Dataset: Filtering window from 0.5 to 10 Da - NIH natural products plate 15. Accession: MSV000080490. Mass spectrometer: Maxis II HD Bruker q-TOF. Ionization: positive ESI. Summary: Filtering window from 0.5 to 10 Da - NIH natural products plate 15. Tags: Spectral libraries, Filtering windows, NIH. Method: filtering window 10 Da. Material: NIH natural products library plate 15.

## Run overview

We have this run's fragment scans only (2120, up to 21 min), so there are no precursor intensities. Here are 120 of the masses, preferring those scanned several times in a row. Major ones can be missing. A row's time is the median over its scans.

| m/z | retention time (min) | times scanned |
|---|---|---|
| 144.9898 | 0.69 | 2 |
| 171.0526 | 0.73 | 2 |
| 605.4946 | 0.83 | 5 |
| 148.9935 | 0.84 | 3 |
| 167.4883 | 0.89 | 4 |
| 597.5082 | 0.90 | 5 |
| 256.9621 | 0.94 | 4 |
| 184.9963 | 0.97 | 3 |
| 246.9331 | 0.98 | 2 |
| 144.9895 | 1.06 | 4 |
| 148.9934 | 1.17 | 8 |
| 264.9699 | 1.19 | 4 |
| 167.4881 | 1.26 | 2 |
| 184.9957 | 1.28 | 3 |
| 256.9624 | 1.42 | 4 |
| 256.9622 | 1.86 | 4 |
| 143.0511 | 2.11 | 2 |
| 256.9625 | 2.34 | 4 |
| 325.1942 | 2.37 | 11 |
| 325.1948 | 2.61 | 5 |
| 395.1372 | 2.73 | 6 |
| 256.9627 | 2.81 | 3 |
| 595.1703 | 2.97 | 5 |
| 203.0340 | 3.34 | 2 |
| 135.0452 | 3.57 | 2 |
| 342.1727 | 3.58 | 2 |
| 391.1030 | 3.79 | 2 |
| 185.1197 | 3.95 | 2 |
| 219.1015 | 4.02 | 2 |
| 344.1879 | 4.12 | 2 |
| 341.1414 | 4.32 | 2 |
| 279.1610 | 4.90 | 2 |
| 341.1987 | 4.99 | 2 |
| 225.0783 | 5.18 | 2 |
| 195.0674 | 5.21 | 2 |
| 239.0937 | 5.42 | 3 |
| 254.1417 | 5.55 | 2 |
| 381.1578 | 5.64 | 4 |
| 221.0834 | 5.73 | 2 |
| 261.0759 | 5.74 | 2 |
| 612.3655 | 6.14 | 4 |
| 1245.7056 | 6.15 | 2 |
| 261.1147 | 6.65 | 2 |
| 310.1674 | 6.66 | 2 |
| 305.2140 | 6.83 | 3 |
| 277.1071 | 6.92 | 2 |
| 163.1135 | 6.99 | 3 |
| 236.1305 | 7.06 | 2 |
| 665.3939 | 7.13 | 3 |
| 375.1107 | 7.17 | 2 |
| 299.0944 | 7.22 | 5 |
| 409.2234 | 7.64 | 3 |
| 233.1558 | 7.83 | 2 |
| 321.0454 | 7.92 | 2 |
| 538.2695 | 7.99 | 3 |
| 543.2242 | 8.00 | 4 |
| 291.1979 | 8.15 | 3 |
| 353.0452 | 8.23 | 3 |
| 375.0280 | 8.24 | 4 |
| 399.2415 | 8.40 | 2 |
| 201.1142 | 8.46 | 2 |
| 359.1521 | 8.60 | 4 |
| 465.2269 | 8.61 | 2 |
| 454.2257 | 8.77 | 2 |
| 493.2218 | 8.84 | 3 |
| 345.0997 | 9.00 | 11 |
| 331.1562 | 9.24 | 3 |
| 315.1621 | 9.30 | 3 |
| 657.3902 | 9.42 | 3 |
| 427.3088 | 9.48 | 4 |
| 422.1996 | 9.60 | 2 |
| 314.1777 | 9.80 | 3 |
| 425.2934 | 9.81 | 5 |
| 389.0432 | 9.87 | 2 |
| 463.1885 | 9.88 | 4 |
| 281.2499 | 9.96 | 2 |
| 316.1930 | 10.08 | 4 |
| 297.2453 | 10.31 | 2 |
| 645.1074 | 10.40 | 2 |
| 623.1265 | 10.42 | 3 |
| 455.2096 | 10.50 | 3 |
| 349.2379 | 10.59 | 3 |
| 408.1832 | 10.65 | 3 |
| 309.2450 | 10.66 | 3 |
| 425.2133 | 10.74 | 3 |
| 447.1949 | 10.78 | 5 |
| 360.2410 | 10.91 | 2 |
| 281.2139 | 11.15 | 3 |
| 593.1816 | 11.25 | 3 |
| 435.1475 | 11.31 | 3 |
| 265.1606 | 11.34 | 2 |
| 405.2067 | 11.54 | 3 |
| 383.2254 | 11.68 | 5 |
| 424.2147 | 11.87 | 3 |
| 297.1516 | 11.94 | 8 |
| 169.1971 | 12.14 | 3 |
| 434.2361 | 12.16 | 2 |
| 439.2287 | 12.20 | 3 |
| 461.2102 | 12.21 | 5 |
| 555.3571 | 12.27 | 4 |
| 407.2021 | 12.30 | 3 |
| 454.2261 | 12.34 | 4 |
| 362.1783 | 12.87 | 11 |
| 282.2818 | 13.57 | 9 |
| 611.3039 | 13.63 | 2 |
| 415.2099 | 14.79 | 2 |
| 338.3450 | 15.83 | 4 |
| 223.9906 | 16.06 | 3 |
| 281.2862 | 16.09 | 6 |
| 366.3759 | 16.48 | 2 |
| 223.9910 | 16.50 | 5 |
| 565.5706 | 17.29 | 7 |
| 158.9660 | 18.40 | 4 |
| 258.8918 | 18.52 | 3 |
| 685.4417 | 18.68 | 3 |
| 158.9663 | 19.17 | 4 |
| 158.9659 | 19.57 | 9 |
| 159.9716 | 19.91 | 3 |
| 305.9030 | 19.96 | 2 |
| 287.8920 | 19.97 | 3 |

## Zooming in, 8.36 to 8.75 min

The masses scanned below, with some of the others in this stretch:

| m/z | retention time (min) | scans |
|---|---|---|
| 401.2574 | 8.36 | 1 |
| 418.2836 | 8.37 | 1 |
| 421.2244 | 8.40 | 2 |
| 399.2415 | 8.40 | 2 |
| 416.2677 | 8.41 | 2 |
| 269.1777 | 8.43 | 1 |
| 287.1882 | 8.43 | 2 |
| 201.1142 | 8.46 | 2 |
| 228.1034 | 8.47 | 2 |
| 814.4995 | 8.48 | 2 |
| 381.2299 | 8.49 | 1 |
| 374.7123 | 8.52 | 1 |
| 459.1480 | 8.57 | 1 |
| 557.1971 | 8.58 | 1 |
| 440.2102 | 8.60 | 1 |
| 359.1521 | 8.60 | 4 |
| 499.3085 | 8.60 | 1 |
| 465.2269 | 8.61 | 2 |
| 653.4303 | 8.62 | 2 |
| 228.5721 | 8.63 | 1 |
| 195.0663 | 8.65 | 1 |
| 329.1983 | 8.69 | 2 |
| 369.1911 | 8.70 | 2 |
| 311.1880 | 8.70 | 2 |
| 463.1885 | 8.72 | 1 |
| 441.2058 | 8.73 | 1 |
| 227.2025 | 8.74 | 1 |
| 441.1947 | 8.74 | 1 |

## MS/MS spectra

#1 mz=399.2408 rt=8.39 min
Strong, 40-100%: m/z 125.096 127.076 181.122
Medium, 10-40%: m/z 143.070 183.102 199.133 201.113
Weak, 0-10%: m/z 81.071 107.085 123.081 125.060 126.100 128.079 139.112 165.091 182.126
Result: Fragments: 181.122 C11H17O2+, 127.076 C7H11O2+. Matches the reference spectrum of 2-[5-[2-[2-[5-(2-oxopropyl)oxolan-2-yl]propanoyloxy]butyl]oxolan-2-yl]propanoic acid. Formula C21H34O7, ion [M+H]+, structure CCC(CC1CCC(C(C)C(=O)O)O1)OC(=O)C(C)C1CCC(CC(C)=O)O1. Class: Carboxylic acids and derivatives.

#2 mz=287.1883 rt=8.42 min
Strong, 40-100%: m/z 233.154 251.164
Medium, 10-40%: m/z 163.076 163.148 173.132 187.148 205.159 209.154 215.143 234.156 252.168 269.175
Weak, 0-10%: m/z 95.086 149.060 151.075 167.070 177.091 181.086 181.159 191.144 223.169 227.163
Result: Peaks explained: 251.164 C15H23O3+, 233.154 C15H21O2+, 163.148 C12H19+. C15H27O5+; most likely C15H26O5 as [M+H]+. No structure assigned. Estimated probability 0.90.

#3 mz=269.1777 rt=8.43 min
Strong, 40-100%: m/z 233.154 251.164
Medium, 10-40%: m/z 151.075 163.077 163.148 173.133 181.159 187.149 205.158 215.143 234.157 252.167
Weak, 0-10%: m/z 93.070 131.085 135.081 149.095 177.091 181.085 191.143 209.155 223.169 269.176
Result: Comes out with scan 2, and the two masses fit one molecule, C15H26O5, as [M+H]+ there and [M+H-H2O]+ here. That would make the ion C15H25O4+.

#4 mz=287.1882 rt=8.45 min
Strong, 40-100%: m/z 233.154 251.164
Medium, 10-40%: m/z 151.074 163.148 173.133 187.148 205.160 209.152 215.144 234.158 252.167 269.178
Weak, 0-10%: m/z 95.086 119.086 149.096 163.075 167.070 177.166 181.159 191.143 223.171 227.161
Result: Peaks explained: 251.164 C15H23O3+, 233.154 C15H21O2+, 215.144 C15H19O+, 205.160 C14H21O+, 187.148 C14H19+, 163.148 C12H19+. C15H27O5+; most likely C15H26O5 as [M+H]+. No structure assigned. Estimated probability 0.90.

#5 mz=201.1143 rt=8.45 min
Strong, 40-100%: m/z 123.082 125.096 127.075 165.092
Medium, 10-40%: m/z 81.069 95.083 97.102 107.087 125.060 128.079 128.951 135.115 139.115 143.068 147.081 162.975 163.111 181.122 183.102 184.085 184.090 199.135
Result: Mass differences fit H2O to 183.102, 2 H2O to 165.092, 3 H2O to 147.081. Assigned product ions: 183.102 C10H15O3+, 165.092 C10H13O2+, 127.075 C7H11O2+, 125.096 C8H13O+, 123.082 C8H11O+, 107.087 C8H11+. Tentative composition C10H17O4+. Estimated probability 0.89.

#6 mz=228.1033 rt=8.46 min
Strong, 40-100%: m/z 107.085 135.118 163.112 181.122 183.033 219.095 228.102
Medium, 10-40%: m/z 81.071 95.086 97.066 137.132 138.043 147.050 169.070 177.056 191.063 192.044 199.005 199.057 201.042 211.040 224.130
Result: Fragments with one fitting formula: 137.132 C10H17+, 107.085 C8H11+, 95.086 C7H11+, 81.071 C6H9+. No confident formula. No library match.

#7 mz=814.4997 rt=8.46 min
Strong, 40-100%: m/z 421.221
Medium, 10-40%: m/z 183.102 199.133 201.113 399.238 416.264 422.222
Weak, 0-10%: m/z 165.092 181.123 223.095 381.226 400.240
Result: Elutes with scan 1, and together they fit one molecule, C21H34O7, as [M+H]+ there and [2M+NH4]+ here. So this ion is probably C42H72NO14+.

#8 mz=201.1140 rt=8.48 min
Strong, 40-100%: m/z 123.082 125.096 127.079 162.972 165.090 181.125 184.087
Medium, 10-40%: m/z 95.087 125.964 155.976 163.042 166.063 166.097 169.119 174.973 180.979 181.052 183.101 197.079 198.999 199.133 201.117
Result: Mass differences fit H2O to 183.101. Tentative composition C10H17O4+. Much of the strong signal is not assigned to this ion.

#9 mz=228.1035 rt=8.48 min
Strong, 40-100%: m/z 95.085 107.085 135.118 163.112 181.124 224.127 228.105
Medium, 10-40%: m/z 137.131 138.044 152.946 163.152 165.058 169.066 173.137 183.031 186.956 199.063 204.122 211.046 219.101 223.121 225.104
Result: Fragments with one fitting formula: 107.085 C8H11+, 95.085 C7H11+. No confident formula. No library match.

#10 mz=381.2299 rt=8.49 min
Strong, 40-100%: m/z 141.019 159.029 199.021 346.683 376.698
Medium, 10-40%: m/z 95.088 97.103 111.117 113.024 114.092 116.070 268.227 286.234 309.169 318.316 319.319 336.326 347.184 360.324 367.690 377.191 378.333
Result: Tentative composition C21H33O6+. A better scan would help confirm this. Much of the strong signal is not assigned to this ion.

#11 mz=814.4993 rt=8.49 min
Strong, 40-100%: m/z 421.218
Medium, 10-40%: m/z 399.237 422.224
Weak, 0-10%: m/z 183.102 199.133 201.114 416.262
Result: Elutes with scan 1, and together they fit one molecule, C21H34O7, as [M+H]+ there and [2M+NH4]+ here. That would make the ion C42H72NO14+.

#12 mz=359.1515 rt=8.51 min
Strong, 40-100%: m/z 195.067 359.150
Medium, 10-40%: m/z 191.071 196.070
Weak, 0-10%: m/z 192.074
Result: Tentative composition C20H23O6+. A better scan would help confirm this.

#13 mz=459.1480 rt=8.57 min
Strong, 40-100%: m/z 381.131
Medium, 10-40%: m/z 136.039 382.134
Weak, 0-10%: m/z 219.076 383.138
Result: No confident formula. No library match.

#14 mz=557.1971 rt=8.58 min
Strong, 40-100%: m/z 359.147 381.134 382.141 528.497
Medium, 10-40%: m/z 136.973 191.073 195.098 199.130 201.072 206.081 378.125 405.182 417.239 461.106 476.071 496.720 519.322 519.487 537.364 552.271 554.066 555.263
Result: No confident formula. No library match.

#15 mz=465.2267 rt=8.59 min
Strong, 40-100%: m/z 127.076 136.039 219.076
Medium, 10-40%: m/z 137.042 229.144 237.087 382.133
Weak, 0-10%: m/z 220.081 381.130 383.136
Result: Assigned ions: 219.076 C11H11N2O3+, 136.039 C7H6NO2+, 127.076 C7H11O2+. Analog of 2-ethyl-4-[(z)-2-[(3-formamido-2-hydroxybenzoyl)amino]but-2-enoyl]oxy-3-(2-methylbutanoyloxy)pentanoic acid (CC=C(NC(=O)c1cccc(NC=O)c1O)C(=O)OC(C)C(OC(=O)C(C)CC)C(CC)C(=O)O); mass difference -27.9949, -CO. (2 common, 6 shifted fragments) So [M+H]+ of C23H32N2O8. The link is tentative.

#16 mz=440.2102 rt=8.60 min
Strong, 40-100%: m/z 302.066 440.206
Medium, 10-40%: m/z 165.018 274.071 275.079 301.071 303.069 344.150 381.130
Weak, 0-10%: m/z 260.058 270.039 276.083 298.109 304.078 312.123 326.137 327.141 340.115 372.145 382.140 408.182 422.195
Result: Assigned ions: 302.066 C15H12NO6+, 301.071 C16H13O6+, 274.071 C14H12NO5+. Tentative composition C25H30NO6+. Estimated probability 0.86.

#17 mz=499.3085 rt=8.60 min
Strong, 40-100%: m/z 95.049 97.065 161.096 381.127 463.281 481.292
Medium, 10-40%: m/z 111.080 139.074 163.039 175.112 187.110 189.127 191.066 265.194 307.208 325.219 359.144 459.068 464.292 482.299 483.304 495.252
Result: The ion is C30H43O6+. A better scan would help confirm this.

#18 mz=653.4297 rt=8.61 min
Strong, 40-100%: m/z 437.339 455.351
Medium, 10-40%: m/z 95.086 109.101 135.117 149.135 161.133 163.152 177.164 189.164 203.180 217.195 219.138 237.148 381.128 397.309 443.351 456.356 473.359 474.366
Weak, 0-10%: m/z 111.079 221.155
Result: Fragments with one fitting formula: 161.133 C12H17+, 135.117 C10H15+, 109.101 C8H13+, 95.086 C7H11+. No confident formula. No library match.

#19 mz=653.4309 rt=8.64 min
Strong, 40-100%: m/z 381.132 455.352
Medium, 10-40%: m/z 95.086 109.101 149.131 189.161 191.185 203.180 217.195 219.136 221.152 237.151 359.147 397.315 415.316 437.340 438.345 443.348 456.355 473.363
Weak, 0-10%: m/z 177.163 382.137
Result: Mass differences fit C6H12O6 to 473.363. Fragments with one fitting formula: 109.101 C8H13+, 95.086 C7H11+. No confident formula. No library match.

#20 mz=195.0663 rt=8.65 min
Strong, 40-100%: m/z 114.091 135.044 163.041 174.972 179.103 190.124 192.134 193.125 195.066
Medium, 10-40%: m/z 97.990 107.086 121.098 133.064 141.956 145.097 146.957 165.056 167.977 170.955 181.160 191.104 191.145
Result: Mass differences fit C2H4O2 to 135.044. Peaks explained: 135.044 C8H7O2+, 107.086 C8H11+. Tentative composition C10H11O4+. Possibly formed in the source. Much of the strong signal is not assigned to this ion.

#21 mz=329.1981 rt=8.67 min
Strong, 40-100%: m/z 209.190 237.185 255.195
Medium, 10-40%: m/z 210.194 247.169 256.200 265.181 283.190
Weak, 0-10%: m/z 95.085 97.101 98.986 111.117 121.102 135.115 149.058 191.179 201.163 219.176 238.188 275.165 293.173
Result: Assigned product ions: 255.195 C15H27O3+, 209.190 C14H25O+. Tentative: 2-[(1S)-1-carboxyundecyl]-5-oxotetrahydrofuran-2-carboxylic acid (C17H28O6, [M+H]+), CCCCCCCCCCC(C(=O)O)C1(C(=O)O)CCC(=O)O1, or a close isomer. Branching and double-bond position are not determined by this spectrum. Compound class: Carboxylic acids and derivatives.

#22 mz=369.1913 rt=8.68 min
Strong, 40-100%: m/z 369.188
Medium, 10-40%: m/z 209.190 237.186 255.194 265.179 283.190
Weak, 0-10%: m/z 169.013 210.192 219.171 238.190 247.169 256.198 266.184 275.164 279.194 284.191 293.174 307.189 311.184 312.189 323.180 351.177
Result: Mass differences fit C3H2O3 to 283.190. Assigned product ions: 283.190 C16H27O4+, 255.194 C13H28NaO3+, 237.186 C15H25O2+. [M+Na]+ of C17H30O7; a weak lead is 3-Hydroxytetradecane-1,3,4-tricarboxylate, CCCCCCCCCCC(C(=O)O)C(O)(CCC(=O)O)C(=O)O or something close to it. Estimated probability 0.67. Likely class: Carboxylic acids and derivatives.
Ranked candidates for C17H30O7 [M+Na]+: 3-Hydroxytetradecane-1,3,4-tricarboxylate, CCCCCCCCCCC(C(=O)O)C(O)(CCC(=O)O)C(=O)O (44%) | 2-hydroxytetradecane-1,2,3-tricarboxylic acid, CCCCCCCCCCCC(C(=O)O)C(O)(CC(=O)O)C(=O)O (13%) | 2,3-dihydroxy-2-tridecanoylbutanedioic acid, CCCCCCCCCCCCC(=O)C(O)(C(=O)O)C(O)C(=O)O (6%) | 2-hydroxy-2-(2-oxo-2-undecoxyethyl)butanedioic acid, CCCCCCCCCCCOC(=O)CC(O)(CC(=O)O)C(=O)O (4%) | 1-dodecoxyethane-1,1,2-tricarboxylic acid, CCCCCCCCCCCCOC(CC(=O)O)(C(=O)O)C(=O)O (3%) | something else (30%)

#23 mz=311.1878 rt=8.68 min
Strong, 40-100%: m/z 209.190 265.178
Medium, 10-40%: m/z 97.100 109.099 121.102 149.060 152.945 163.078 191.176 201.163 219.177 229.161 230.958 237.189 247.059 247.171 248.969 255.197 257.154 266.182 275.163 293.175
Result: Appears at about the same time as scan 21, and together they fit one molecule, C17H28O6, as [M+H]+ there and [M+H-H2O]+ here. So this ion is probably C17H27O5+.

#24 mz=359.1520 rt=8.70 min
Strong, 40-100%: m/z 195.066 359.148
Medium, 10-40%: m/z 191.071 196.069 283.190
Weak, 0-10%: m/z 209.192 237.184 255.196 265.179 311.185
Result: The ion is C20H23O6+. A better scan would help confirm this. Estimated probability 0.95.

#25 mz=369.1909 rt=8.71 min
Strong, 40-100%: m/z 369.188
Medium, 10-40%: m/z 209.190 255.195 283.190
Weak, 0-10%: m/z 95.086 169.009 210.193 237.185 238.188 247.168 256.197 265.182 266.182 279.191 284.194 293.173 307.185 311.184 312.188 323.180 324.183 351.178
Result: Mass differences fit H2O to 351.178. Peaks explained: 351.178 C17H28NaO6+, 283.190 C16H27O4+, 265.182 C16H25O3+, 255.195 C15H27O3+, 237.185 C15H25O2+, 209.190 C14H25O+. [M+Na]+ of C17H30O7; a weak lead is 3-Hydroxytetradecane-1,3,4-tricarboxylate, CCCCCCCCCCC(C(=O)O)C(O)(CCC(=O)O)C(=O)O or something close to it. Estimated probability 0.67. Likely class: Carboxylic acids and derivatives.
Ranked candidates for C17H30O7 [M+Na]+: 3-Hydroxytetradecane-1,3,4-tricarboxylate, CCCCCCCCCCC(C(=O)O)C(O)(CCC(=O)O)C(=O)O (44%) | 2-hydroxytetradecane-1,2,3-tricarboxylic acid, CCCCCCCCCCCC(C(=O)O)C(O)(CC(=O)O)C(=O)O (13%) | 2,3-dihydroxy-2-tridecanoylbutanedioic acid, CCCCCCCCCCCCC(=O)C(O)(C(=O)O)C(O)C(=O)O (6%) | 2-hydroxy-2-(2-oxo-2-undecoxyethyl)butanedioic acid, CCCCCCCCCCCOC(=O)CC(O)(CC(=O)O)C(=O)O (4%) | 1-dodecoxyethane-1,1,2-tricarboxylic acid, CCCCCCCCCCCCOC(CC(=O)O)(C(=O)O)C(=O)O (3%) | something else (30%)

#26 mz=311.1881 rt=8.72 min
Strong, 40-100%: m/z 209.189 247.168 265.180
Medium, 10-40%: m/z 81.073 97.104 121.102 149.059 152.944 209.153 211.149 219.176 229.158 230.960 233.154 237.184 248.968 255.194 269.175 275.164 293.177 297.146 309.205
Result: Comes out with scan 21, and together they fit one molecule, C17H28O6, as [M+H]+ there and [M+H-H2O]+ here. That would make the ion C17H27O5+.

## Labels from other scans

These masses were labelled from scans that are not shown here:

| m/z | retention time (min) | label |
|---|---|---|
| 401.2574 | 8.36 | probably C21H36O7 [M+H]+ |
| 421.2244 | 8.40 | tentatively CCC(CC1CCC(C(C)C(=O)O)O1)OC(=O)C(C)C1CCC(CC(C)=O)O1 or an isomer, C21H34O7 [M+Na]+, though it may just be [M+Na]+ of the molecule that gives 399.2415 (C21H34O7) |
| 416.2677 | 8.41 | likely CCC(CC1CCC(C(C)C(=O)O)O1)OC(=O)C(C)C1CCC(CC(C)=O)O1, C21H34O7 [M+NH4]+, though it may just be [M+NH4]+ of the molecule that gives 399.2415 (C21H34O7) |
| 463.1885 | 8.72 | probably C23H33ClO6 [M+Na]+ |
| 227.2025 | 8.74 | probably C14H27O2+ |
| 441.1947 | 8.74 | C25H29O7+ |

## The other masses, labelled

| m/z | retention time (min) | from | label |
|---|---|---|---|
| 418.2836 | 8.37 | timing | probably [M+NH4]+ of the molecule that gives 401.2574 (C21H36O7) |
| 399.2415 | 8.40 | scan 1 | putatively 2-[5-[2-[2-[5-(2-oxopropyl)oxolan-2-yl]propanoyloxy]butyl]oxolan-2-yl]propanoic acid, C21H34O7 [M+H]+ |
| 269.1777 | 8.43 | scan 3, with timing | probably [M+H-H2O]+ of the molecule that gives 287.1882 (C15H26O5) |
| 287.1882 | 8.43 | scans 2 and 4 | probably C15H26O5 [M+H]+ |
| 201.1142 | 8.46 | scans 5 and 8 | tentatively C10H17O4+ |
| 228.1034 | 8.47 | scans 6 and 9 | unknown |
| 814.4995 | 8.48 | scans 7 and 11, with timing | probably [2M+NH4]+ of the molecule that gives 399.2415 (C21H34O7) |
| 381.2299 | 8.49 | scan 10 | tentatively C21H33O6+ (the spectrum may be mixed) |
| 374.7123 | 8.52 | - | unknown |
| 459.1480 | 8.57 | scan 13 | unknown |
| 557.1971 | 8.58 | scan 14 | unknown |
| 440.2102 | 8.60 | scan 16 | tentatively C25H30NO6+ |
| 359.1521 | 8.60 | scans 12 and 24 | tentatively C20H23O6+ |
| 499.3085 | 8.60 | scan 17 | probably C30H43O6+ |
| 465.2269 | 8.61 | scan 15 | probably C23H32N2O8 [M+H]+ |
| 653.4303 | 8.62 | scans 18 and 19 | unknown |
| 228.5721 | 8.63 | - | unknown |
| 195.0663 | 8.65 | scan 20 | tentatively C10H11O4+ (the spectrum may be mixed) |
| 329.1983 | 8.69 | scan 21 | tentatively 2-[(1S)-1-carboxyundecyl]-5-oxotetrahydrofuran-2-carboxylic acid or an isomer, C17H28O6 [M+H]+ |
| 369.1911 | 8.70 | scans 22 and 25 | tentatively 3-Hydroxytetradecane-1,3,4-tricarboxylate or an isomer, C17H30O7 [M+Na]+ |
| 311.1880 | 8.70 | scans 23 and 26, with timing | probably [M+H-H2O]+ of the molecule that gives 329.1983 (C17H28O6) |
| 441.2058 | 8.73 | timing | probably [M+H]+ of the molecule that gives 463.1885 (C23H33ClO6) |

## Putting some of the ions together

- At 8.36 min, 2 masses probably come from one molecule, C21H36O7: 401.2574 [M+H]+ and 418.2836 [M+NH4]+.
- At 8.40 min, 2 masses probably come from one molecule, putatively 2-[5-[2-[2-[5-(2-oxopropyl)oxolan-2-yl]propanoyloxy]butyl]oxolan-2-yl]propanoic acid (C21H34O7): 399.2415 [M+H]+ and 814.4995 [2M+NH4]+.
- At 8.43 min, 2 masses probably come from one molecule, C15H26O5: 287.1882 [M+H]+ and 269.1777 [M+H-H2O]+.
- At 8.69 min, 2 masses probably come from one molecule, tentatively 2-[(1S)-1-carboxyundecyl]-5-oxotetrahydrofuran-2-carboxylic acid or an isomer (C17H28O6): 329.1983 [M+H]+ and 311.1880 [M+H-H2O]+.
- At 8.72 min, 2 masses probably come from one molecule, C23H33ClO6: 463.1885 [M+Na]+ and 441.2058 [M+H]+.